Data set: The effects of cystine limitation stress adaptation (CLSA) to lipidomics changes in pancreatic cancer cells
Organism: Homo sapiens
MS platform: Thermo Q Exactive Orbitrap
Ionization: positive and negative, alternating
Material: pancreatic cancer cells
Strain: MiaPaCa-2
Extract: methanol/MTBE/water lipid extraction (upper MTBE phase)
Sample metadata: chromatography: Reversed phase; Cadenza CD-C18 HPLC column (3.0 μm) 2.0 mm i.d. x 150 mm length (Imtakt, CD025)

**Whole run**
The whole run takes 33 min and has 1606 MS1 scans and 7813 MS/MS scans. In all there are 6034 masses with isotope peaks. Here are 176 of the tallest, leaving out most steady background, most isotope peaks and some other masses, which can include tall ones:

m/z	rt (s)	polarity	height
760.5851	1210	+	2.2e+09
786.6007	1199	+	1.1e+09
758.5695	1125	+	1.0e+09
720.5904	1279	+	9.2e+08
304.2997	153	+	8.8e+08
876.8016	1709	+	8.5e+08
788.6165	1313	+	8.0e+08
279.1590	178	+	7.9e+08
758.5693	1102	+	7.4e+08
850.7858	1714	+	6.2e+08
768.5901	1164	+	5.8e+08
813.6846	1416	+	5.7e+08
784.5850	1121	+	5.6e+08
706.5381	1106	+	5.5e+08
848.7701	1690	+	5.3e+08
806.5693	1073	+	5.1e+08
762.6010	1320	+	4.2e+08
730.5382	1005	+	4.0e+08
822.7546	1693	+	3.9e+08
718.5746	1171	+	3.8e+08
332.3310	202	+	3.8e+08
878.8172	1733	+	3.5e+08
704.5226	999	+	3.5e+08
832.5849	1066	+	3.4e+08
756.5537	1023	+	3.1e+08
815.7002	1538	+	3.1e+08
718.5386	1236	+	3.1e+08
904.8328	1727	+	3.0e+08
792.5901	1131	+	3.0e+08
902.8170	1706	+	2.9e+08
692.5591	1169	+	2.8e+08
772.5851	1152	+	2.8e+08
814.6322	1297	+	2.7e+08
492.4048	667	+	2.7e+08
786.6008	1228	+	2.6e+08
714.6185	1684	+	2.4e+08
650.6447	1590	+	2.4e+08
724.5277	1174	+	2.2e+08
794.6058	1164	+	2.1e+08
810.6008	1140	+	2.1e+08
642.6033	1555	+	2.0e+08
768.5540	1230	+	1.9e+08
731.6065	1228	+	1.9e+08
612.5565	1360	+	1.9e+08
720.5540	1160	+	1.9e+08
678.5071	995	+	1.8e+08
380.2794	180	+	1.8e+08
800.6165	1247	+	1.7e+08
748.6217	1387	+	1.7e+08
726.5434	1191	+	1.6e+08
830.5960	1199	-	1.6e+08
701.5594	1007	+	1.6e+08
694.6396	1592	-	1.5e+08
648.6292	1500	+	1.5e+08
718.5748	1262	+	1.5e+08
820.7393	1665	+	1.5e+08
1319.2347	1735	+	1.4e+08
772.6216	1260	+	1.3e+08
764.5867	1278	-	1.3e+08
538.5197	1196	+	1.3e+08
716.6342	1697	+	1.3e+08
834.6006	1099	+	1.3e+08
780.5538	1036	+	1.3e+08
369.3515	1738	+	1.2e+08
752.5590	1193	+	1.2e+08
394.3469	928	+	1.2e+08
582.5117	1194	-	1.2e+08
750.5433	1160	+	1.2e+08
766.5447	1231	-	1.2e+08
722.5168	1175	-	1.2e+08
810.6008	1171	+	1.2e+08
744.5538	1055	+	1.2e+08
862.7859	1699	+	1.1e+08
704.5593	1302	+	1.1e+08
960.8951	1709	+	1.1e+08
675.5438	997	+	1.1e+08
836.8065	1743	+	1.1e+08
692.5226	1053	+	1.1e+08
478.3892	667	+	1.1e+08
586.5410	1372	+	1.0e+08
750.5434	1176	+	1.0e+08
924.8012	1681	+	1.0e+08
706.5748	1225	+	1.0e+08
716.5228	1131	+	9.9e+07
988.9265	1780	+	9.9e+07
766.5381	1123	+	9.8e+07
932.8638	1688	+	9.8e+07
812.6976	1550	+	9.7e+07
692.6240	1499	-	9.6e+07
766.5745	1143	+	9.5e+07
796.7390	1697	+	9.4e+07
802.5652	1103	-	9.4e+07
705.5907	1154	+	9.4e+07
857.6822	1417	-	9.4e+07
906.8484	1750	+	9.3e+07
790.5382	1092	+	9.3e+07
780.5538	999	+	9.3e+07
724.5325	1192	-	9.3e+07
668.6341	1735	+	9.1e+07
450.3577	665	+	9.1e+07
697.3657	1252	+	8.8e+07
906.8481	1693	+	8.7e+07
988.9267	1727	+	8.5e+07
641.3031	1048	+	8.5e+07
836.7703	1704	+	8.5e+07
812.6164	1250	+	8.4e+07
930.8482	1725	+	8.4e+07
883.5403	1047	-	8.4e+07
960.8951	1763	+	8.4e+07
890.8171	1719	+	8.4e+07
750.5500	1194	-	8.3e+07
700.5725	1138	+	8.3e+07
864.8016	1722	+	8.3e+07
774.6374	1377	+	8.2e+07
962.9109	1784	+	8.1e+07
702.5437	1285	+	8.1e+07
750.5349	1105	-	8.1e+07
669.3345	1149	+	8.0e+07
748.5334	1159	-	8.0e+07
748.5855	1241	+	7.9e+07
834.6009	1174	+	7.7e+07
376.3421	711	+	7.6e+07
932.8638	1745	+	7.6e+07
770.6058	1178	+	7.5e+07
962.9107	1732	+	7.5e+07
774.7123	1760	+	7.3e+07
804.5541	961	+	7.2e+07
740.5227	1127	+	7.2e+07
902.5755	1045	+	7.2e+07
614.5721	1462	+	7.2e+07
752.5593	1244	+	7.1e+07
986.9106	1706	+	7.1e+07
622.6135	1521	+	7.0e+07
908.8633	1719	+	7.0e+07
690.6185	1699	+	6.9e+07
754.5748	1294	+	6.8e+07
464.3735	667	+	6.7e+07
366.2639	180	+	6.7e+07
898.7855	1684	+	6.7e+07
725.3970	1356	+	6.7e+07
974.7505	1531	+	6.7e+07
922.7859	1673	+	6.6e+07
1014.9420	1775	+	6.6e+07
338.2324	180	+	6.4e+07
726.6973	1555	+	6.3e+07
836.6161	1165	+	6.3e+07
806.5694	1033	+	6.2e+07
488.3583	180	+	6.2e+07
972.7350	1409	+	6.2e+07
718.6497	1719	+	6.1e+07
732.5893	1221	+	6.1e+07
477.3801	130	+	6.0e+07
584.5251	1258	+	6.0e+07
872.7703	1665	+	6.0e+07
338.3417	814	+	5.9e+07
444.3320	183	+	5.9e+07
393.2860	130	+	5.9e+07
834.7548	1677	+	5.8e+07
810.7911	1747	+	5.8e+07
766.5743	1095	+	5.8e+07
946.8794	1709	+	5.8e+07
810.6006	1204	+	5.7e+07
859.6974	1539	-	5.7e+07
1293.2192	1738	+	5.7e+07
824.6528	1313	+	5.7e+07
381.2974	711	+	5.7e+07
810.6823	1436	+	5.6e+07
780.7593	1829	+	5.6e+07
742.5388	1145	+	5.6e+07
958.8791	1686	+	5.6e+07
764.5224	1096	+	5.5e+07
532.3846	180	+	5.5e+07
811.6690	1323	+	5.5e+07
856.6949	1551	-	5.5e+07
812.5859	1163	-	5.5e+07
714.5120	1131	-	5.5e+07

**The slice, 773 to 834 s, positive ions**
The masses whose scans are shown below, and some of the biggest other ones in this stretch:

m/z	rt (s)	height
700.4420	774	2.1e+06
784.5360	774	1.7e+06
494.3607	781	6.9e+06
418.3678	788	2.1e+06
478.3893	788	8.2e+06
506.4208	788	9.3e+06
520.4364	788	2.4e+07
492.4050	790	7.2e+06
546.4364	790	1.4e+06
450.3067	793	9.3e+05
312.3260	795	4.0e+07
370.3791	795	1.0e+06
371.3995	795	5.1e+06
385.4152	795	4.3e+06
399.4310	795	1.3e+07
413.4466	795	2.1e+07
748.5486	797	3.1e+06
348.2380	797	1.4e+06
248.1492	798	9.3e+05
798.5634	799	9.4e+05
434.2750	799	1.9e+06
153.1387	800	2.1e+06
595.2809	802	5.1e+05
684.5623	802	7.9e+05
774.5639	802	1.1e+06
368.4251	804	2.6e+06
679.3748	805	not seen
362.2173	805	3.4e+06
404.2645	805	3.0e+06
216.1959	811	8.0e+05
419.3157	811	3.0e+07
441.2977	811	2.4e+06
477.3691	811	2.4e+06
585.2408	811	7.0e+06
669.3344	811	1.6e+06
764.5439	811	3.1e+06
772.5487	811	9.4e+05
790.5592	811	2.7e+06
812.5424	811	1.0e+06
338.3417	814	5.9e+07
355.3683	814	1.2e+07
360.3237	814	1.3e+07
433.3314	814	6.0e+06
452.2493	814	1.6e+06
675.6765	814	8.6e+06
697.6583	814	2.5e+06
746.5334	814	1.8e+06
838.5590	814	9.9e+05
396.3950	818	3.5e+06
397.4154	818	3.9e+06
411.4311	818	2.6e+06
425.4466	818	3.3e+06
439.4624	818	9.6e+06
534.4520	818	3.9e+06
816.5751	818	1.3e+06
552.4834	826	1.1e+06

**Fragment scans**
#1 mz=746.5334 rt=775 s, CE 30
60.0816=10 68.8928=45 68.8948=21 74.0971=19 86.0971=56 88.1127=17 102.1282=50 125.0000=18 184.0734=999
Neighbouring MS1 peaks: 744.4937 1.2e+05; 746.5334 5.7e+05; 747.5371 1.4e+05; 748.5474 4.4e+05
Tentatively the lipid PC 32:2;O (C40H76NO9P, [M+H]+).
Peak assignments:
  86.0971: C5H12N+
  102.1282: C6H16N+
  184.0734: C5H15NO4P+

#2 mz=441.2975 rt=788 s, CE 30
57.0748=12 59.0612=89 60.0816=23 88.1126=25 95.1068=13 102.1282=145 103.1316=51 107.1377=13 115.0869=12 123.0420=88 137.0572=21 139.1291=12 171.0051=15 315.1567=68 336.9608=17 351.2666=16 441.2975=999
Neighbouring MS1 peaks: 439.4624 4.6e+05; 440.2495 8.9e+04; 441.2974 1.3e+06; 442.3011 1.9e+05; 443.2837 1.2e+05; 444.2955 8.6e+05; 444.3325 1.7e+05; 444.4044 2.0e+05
Ion formula C26H42NaO4+; adduct and structure open. Another ion of the same compound would help confirm this.

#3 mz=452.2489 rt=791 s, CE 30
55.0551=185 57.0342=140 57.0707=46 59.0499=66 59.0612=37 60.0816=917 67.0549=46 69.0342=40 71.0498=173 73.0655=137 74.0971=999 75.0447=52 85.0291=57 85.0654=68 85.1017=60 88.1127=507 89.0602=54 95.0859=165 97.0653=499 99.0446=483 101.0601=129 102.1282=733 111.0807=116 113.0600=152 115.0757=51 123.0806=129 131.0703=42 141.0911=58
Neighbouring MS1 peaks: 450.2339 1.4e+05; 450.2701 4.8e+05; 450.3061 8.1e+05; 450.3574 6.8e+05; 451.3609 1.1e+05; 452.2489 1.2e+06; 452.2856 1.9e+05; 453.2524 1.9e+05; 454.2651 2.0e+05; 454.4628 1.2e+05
By mass alone: 141.0911 C8H13O2+, 123.0806 C8H11O+, 115.0757 C6H11O2+, 113.0600 C6H9O2+, 111.0807 C7H11O+, 102.1282 C6H16N+, 101.0601 C5H9O2+, 99.0446 C5H7O2+, 97.0653 C6H9O+, 95.0859 C7H11+, 89.0602 C4H9O2+, 88.1127 C5H14N+, 85.1017 C6H13+, 85.0654 C5H9O+, 85.0291 C4H5O2+, 75.0447 C3H7O2+, 74.0971 C4H12N+, 73.0655 C4H9O+, 71.0498 C4H7O+. Formula: undetermined. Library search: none.

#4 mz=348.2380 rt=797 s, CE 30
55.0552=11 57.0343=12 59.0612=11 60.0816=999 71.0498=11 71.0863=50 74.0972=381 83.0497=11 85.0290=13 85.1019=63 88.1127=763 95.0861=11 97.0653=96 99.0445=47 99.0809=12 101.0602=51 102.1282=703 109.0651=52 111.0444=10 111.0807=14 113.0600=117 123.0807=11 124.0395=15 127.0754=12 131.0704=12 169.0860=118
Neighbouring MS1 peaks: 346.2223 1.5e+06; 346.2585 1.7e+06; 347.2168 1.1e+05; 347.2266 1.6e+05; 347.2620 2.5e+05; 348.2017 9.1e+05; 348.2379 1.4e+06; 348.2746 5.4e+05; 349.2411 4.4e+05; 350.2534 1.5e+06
Tentative composition C17H34NO6+. The spectrum may be mixed.
Peak assignments:
  71.0863: C5H11+
  85.1019: C6H13+
  97.0653: C6H9O+
  99.0445: C5H7O2+
  101.0602: C5H9O2+
  109.0651: C7H9O+
  113.0600: C6H9O2+
  169.0860: C9H13O3+

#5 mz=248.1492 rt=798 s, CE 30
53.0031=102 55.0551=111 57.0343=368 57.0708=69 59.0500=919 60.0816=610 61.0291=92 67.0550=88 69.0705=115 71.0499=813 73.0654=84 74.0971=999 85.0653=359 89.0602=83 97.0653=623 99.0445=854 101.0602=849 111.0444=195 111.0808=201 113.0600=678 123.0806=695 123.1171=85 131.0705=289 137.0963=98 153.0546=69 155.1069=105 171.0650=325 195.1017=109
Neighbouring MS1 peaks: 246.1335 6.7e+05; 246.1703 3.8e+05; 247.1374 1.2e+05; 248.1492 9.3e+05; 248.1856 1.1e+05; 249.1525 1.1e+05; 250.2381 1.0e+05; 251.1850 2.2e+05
Tentative composition C11H22NO5+.
Peak assignments:
  53.0031: C3HO+
  55.0551: C4H7+
  57.0343: C3H5O+
  57.0708: C4H9+
  59.0500: C3H7O+
  61.0291: C2H5O2+
  67.0550: C5H7+
  69.0705: C5H9+
  71.0499: C4H7O+
  73.0654: C4H9O+
  85.0653: C5H9O+
  89.0602: C4H9O2+
  97.0653: C6H9O+
  99.0445: C5H7O2+
  101.0602: C5H9O2+
  111.0444: C6H7O2+
  111.0808: C7H11O+
  113.0600: C6H9O2+
  123.0806: C8H11O+
  123.1171: C9H15+
  131.0705: C6H11O3+
  137.0963: C9H13O+
  153.0546: C8H9O3+
  155.1069: C9H15O2+ loss of C2H7NO3
  171.0650: C8H11O4+
  195.1017: C11H15O3+ loss of 2 H2O + NH3

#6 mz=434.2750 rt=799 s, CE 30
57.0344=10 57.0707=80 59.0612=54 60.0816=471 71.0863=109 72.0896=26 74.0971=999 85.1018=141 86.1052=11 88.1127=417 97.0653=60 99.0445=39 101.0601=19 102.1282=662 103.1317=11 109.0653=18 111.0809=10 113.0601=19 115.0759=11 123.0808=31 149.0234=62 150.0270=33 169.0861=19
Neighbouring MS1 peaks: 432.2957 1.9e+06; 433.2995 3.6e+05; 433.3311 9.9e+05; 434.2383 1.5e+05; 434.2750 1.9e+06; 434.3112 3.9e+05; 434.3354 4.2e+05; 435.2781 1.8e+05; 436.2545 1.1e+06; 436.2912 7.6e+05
By mass alone: 102.1282 C6H16N+, 97.0653 C6H9O+, 88.1127 C5H14N+, 85.1018 C6H13+, 74.0971 C4H12N+, 71.0863 C5H11+. Formula: undetermined. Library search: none.

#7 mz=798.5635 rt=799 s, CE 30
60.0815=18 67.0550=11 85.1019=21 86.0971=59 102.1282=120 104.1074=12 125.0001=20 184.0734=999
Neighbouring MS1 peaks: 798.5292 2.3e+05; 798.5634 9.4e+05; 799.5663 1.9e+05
[M+H]+ of PC 36:4;O, C44H80NO9P.
Peak assignments:
  86.0971: C5H12N+
  102.1282: C6H16N+
  184.0734: C5H15NO4P+

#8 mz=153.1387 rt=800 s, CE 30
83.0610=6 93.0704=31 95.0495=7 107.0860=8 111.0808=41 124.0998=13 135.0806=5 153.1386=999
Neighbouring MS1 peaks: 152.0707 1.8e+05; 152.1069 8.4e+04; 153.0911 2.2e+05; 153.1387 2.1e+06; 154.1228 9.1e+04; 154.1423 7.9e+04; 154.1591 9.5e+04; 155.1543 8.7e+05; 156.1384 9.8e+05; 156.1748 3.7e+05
Tentative composition C9H17N2+.
Peak assignments:
  83.0610: C4H7N2+ loss of C5H10
  93.0704: C7H9+ loss of C2H8N2
  107.0860: C8H11+ loss of CH6N2
  153.1386: precursor

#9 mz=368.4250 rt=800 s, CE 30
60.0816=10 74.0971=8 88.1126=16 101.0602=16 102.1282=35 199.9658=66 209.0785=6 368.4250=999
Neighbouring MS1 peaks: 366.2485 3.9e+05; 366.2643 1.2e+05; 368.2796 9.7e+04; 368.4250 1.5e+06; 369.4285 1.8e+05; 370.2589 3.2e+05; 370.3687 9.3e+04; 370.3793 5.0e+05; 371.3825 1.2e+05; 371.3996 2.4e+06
Tentative composition C25H54N+. This spectrum alone may not be enough to confirm it.

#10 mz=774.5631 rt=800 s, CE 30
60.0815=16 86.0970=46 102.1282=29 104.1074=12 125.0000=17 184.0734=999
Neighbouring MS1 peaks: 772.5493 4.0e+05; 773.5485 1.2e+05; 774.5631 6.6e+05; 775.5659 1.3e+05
Probably PC 34:2;O, C42H80NO9P, as [M+H]+.
Peak assignments:
  86.0970: C5H12N+
  184.0734: C5H15NO4P+

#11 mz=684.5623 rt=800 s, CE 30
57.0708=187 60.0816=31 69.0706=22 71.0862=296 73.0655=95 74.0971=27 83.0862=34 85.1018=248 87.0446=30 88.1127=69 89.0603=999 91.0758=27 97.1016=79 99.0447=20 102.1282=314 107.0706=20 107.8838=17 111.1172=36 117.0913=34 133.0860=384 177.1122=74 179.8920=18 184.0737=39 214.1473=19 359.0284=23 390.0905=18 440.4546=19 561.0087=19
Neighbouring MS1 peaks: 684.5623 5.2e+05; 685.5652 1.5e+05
Ion formula C36H78NO10+; adduct and structure open. Likely class: Organooxygen compounds.
Peak assignments:
  57.0708: C4H9+
  71.0862: C5H11+
  73.0655: C4H9O+
  85.1018: C6H13+
  97.1016: C7H13+

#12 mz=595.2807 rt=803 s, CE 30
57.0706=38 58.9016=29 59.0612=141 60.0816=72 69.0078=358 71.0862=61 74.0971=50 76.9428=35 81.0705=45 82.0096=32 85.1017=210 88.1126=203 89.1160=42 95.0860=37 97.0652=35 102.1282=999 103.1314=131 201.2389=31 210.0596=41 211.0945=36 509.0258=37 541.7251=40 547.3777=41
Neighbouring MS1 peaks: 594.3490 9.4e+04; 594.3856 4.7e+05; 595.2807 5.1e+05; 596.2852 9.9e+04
By mass alone: 102.1282 C6H16N+, 88.1126 C5H14N+, 85.1017 C6H13+, 71.0862 C5H11+, 69.0078 C2HN2O+. Tentative formulas, best first: C24H43N4O13+ 0.28; C36H39N2O6+ 0.15. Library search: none.

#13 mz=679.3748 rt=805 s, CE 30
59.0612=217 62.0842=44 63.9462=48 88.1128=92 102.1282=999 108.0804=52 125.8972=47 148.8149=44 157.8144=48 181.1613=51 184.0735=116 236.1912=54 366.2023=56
By mass alone: 108.0804 C7H10N+, 102.1282 C6H16N+, 88.1128 C5H14N+. Formula: undetermined. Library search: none.

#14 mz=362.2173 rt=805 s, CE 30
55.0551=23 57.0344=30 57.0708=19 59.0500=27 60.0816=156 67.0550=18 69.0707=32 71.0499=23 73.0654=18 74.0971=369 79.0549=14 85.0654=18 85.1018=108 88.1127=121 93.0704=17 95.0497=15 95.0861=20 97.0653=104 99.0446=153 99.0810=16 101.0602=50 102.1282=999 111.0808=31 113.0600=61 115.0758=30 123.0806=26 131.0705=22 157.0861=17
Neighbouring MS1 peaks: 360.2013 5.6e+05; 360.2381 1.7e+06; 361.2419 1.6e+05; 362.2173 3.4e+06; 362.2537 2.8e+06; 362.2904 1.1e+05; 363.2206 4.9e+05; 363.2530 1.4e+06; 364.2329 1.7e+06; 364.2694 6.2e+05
Tentative composition C17H32NO7+.
Peak assignments:
  85.1018: C6H13+
  97.0653: C6H9O+
  99.0446: C5H7O2+
  101.0602: C5H9O2+
  113.0600: C6H9O2+

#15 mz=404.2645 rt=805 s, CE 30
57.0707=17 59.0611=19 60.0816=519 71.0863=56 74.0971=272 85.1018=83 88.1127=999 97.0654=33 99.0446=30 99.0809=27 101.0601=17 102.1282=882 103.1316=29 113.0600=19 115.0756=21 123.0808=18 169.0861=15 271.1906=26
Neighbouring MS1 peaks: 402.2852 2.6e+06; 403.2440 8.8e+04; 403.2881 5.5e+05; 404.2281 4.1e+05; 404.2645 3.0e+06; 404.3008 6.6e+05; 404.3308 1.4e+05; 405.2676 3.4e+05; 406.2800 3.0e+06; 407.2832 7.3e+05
By mass alone: 102.1282 C6H16N+, 88.1127 C5H14N+, 85.1018 C6H13+, 74.0971 C4H12N+, 71.0863 C5H11+. Formula: undetermined. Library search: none.

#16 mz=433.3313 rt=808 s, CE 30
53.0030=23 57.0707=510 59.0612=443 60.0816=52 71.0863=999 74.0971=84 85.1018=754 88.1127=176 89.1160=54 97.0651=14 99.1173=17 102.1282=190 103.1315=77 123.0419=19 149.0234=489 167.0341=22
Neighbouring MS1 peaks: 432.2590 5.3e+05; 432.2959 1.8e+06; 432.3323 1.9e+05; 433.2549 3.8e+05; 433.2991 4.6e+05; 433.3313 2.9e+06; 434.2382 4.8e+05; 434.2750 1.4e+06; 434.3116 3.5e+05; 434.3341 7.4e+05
C27H45O4+; most likely C27H44O4 as [M+H]+. No structure assigned. Likely class: Benzene and substituted derivatives. This scan alone may not settle the call.
Candidates for C27H44O4 [M+H]+, with the chance of each:
  CC(C)CCCCCCCOC(=O)c1ccccc1C(=O)OCCCCCCC(C)C, p=0.12
  2-O-decyl 1-O-nonyl benzene-1,2-dicarboxylate, CCCCCCCCCCOC(=O)c1ccccc1C(=O)OCCCCCCCCC, p=0.08
  other, p=0.80
Peak assignments:
  57.0707: C4H9+
  71.0863: C5H11+
  85.1018: C6H13+
  149.0234: C8H5O3+

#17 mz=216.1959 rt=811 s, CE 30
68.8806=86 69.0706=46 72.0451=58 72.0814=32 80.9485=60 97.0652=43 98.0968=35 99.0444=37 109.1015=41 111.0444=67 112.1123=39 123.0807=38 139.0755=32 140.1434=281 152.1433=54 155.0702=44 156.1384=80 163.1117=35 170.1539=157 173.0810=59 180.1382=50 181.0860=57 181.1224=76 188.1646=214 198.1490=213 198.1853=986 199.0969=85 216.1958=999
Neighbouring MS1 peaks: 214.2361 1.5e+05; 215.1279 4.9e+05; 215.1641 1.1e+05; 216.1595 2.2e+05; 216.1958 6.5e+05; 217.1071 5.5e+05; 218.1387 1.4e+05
C12H26NO2+; most likely C12H25NO2 as [M+H]+. No structure assigned.
Peak assignments:
  69.0706: C5H9+
  72.0451: C3H6NO+
  97.0652: C6H9O+
  109.1015: C8H13+
  140.1434: C9H18N+ loss of C3H8O2
  152.1433: C10H18N+
  156.1384: C9H18NO+ loss of C3H8O
  170.1539: C10H20NO+ loss of C2H6O
  188.1646: C10H22NO2+ loss of C2H4
  198.1853: C12H24NO+ loss of H2O
  216.1958: precursor

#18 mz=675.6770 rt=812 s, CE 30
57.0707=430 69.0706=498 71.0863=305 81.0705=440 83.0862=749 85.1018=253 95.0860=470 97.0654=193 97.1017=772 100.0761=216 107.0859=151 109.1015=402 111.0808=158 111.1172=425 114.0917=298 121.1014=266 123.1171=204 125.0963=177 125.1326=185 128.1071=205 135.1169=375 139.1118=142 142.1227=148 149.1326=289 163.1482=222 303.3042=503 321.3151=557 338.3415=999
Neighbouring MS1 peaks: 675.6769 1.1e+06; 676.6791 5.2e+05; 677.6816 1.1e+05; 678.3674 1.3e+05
Ion formula C44H87N2O2+; adduct and structure open. Likely class: Fatty Acyls.
Peak assignments:
  57.0707: C4H9+
  69.0706: C5H9+
  71.0863: C5H11+
  81.0705: C6H9+
  83.0862: C6H11+
  85.1018: C6H13+
  95.0860: C7H11+
  97.0654: C6H9O+
  97.1017: C7H13+
  100.0761: C5H10NO+
  107.0859: C8H11+
  109.1015: C8H13+
  111.0808: C7H11O+
  111.1172: C8H15+
  114.0917: C6H12NO+
  121.1014: C9H13+
  123.1171: C9H15+
  125.0963: C8H13O+
  125.1326: C9H17+
  128.1071: C7H14NO+
  135.1169: C10H15+
  139.1118: C9H15O+
  142.1227: C8H16NO+
  149.1326: C11H17+
  163.1482: C12H19+
  303.3042: C22H39+
  321.3151: C22H41O+
  338.3415: C22H44NO+

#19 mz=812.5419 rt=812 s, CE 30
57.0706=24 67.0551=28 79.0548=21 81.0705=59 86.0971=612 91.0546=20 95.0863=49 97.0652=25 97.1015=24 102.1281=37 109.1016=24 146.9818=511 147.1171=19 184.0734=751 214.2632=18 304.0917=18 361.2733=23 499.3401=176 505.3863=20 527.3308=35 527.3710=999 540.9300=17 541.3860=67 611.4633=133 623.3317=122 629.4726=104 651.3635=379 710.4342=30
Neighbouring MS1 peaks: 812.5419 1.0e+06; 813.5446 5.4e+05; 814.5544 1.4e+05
Probably PC 34:2;O2, C42H80NO10P, as [M+Na]+. Another ion of the same compound would help confirm this.
Peak assignments:
  81.0705: C6H9+
  86.0971: C5H12N+
  95.0863: C7H11+
  146.9818: C2H5NaO4P+
  629.4726: C39H66O4P+

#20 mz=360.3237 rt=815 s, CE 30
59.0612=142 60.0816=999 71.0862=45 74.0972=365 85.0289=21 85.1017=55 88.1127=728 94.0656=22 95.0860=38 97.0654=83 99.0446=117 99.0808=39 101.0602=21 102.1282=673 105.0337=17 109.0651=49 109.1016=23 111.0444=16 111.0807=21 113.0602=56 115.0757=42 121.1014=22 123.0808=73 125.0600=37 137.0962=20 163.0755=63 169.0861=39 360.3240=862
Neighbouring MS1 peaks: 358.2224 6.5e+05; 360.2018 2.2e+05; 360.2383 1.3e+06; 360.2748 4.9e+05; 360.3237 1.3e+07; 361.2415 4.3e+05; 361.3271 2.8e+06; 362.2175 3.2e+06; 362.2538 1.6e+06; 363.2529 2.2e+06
Tentatively the lipid FA 22:1 amide (C22H43NO, [M+Na]+). Another ion of the same compound would help confirm this.
Peak assignments:
  60.0816: C3H10N+
  71.0862: C5H11+
  74.0972: C4H12N+
  85.1017: C6H13+
  88.1127: C5H14N+
  97.0654: C6H9O+
  102.1282: C6H16N+
  109.0651: C7H9O+
  123.0808: C8H11O+
  360.3240: precursor

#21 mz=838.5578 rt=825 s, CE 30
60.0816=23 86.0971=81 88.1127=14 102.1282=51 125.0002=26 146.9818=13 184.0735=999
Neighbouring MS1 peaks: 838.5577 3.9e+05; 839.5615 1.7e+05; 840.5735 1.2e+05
Tentative composition C44H82NNaO10P+. Likely class: Glycerophospholipids. Another ion of the same compound would help confirm this.
Peak assignments:
  86.0971: C5H12N+
  102.1282: C6H16N+

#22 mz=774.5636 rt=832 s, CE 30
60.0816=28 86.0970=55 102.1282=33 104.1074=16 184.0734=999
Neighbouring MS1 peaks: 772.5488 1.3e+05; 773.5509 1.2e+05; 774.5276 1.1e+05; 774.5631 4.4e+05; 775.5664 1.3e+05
Ion formula C42H81NO9P+; adduct and structure open. Likely class: Glycerophospholipids.
Peak assignments:
  86.0970: C5H12N+
  184.0734: C5H15NO4P+

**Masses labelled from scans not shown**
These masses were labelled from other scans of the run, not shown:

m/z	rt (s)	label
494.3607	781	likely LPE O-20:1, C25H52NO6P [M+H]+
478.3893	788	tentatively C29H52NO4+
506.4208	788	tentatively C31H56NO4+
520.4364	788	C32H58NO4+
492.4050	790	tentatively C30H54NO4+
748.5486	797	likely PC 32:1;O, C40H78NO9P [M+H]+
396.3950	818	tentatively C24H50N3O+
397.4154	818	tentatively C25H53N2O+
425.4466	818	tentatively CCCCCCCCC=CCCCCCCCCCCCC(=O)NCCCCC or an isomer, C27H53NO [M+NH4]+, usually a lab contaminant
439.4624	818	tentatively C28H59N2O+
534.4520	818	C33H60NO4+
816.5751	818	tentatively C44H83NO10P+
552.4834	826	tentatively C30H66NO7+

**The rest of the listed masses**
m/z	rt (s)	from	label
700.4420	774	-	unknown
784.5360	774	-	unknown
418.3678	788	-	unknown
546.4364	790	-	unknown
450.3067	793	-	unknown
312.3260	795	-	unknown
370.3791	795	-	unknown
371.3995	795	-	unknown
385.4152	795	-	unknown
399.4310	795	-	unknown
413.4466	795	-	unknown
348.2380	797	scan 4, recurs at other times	tentatively C17H34NO6+ (the spectrum may be mixed) (perhaps background, or a peak's tail)
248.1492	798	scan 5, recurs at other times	tentatively C11H22NO5+ (perhaps background, or a peak's tail)
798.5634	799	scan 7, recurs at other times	PC 36:4;O, C44H80NO9P [M+H]+ (perhaps background, or a peak's tail)
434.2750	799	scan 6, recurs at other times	unknown (perhaps background, or a peak's tail)
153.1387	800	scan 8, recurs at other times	tentatively C9H17N2+ (perhaps background, or a peak's tail)
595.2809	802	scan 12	unknown
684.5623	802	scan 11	C36H78NO10+
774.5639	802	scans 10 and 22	likely PC 34:2;O, C42H80NO9P [M+H]+
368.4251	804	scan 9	tentatively C25H54N+
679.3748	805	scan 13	unknown
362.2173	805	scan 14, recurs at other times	tentatively C17H32NO7+ (perhaps background, or a peak's tail)
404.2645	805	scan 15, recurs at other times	unknown (perhaps background, or a peak's tail)
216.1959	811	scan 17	probably C12H25NO2 [M+H]+
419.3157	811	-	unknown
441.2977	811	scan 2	probably C26H42NaO4+
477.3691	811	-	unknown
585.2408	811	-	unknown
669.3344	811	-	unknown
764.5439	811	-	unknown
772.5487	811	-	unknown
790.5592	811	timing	probably [M+H]+ of the molecule that gives 812.5424 (likely PC 34:2;O2)
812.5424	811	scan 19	likely PC 34:2;O2, C42H80NO10P [M+Na]+
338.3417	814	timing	probably [M+H]+ of the molecule that gives 360.3237 (tentatively FA 22:1 amide), usually a lab contaminant
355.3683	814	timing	probably [M+NH4]+ of the molecule that gives 360.3237 (tentatively FA 22:1 amide), usually a lab contaminant
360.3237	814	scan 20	tentatively FA 22:1 amide, C22H43NO [M+Na]+, usually a lab contaminant
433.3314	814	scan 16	probably C27H44O4 [M+H]+
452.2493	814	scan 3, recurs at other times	unknown (perhaps background, or a peak's tail)
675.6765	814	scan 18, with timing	probably [2M+H]+ of the molecule that gives 360.3237 (tentatively FA 22:1 amide), usually a lab contaminant
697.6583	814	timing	probably [2M+Na]+ of the molecule that gives 360.3237 (tentatively FA 22:1 amide), usually a lab contaminant
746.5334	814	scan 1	tentatively PC 32:2;O, C40H76NO9P [M+H]+
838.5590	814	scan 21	tentatively C44H82NNaO10P+
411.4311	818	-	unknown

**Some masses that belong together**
- At 811 s, 2 masses probably come from one molecule, likely PC 34:2;O2 (C42H80NO10P): 812.5424 [M+Na]+ and 790.5592 [M+H]+.
- At 814 s, 5 masses probably come from one molecule, tentatively FA 22:1 amide (C22H43NO), usually a lab contaminant: 360.3237 [M+Na]+, 338.3417 [M+H]+, 355.3683 [M+NH4]+, 675.6765 [2M+H]+ and 697.6583 [2M+Na]+.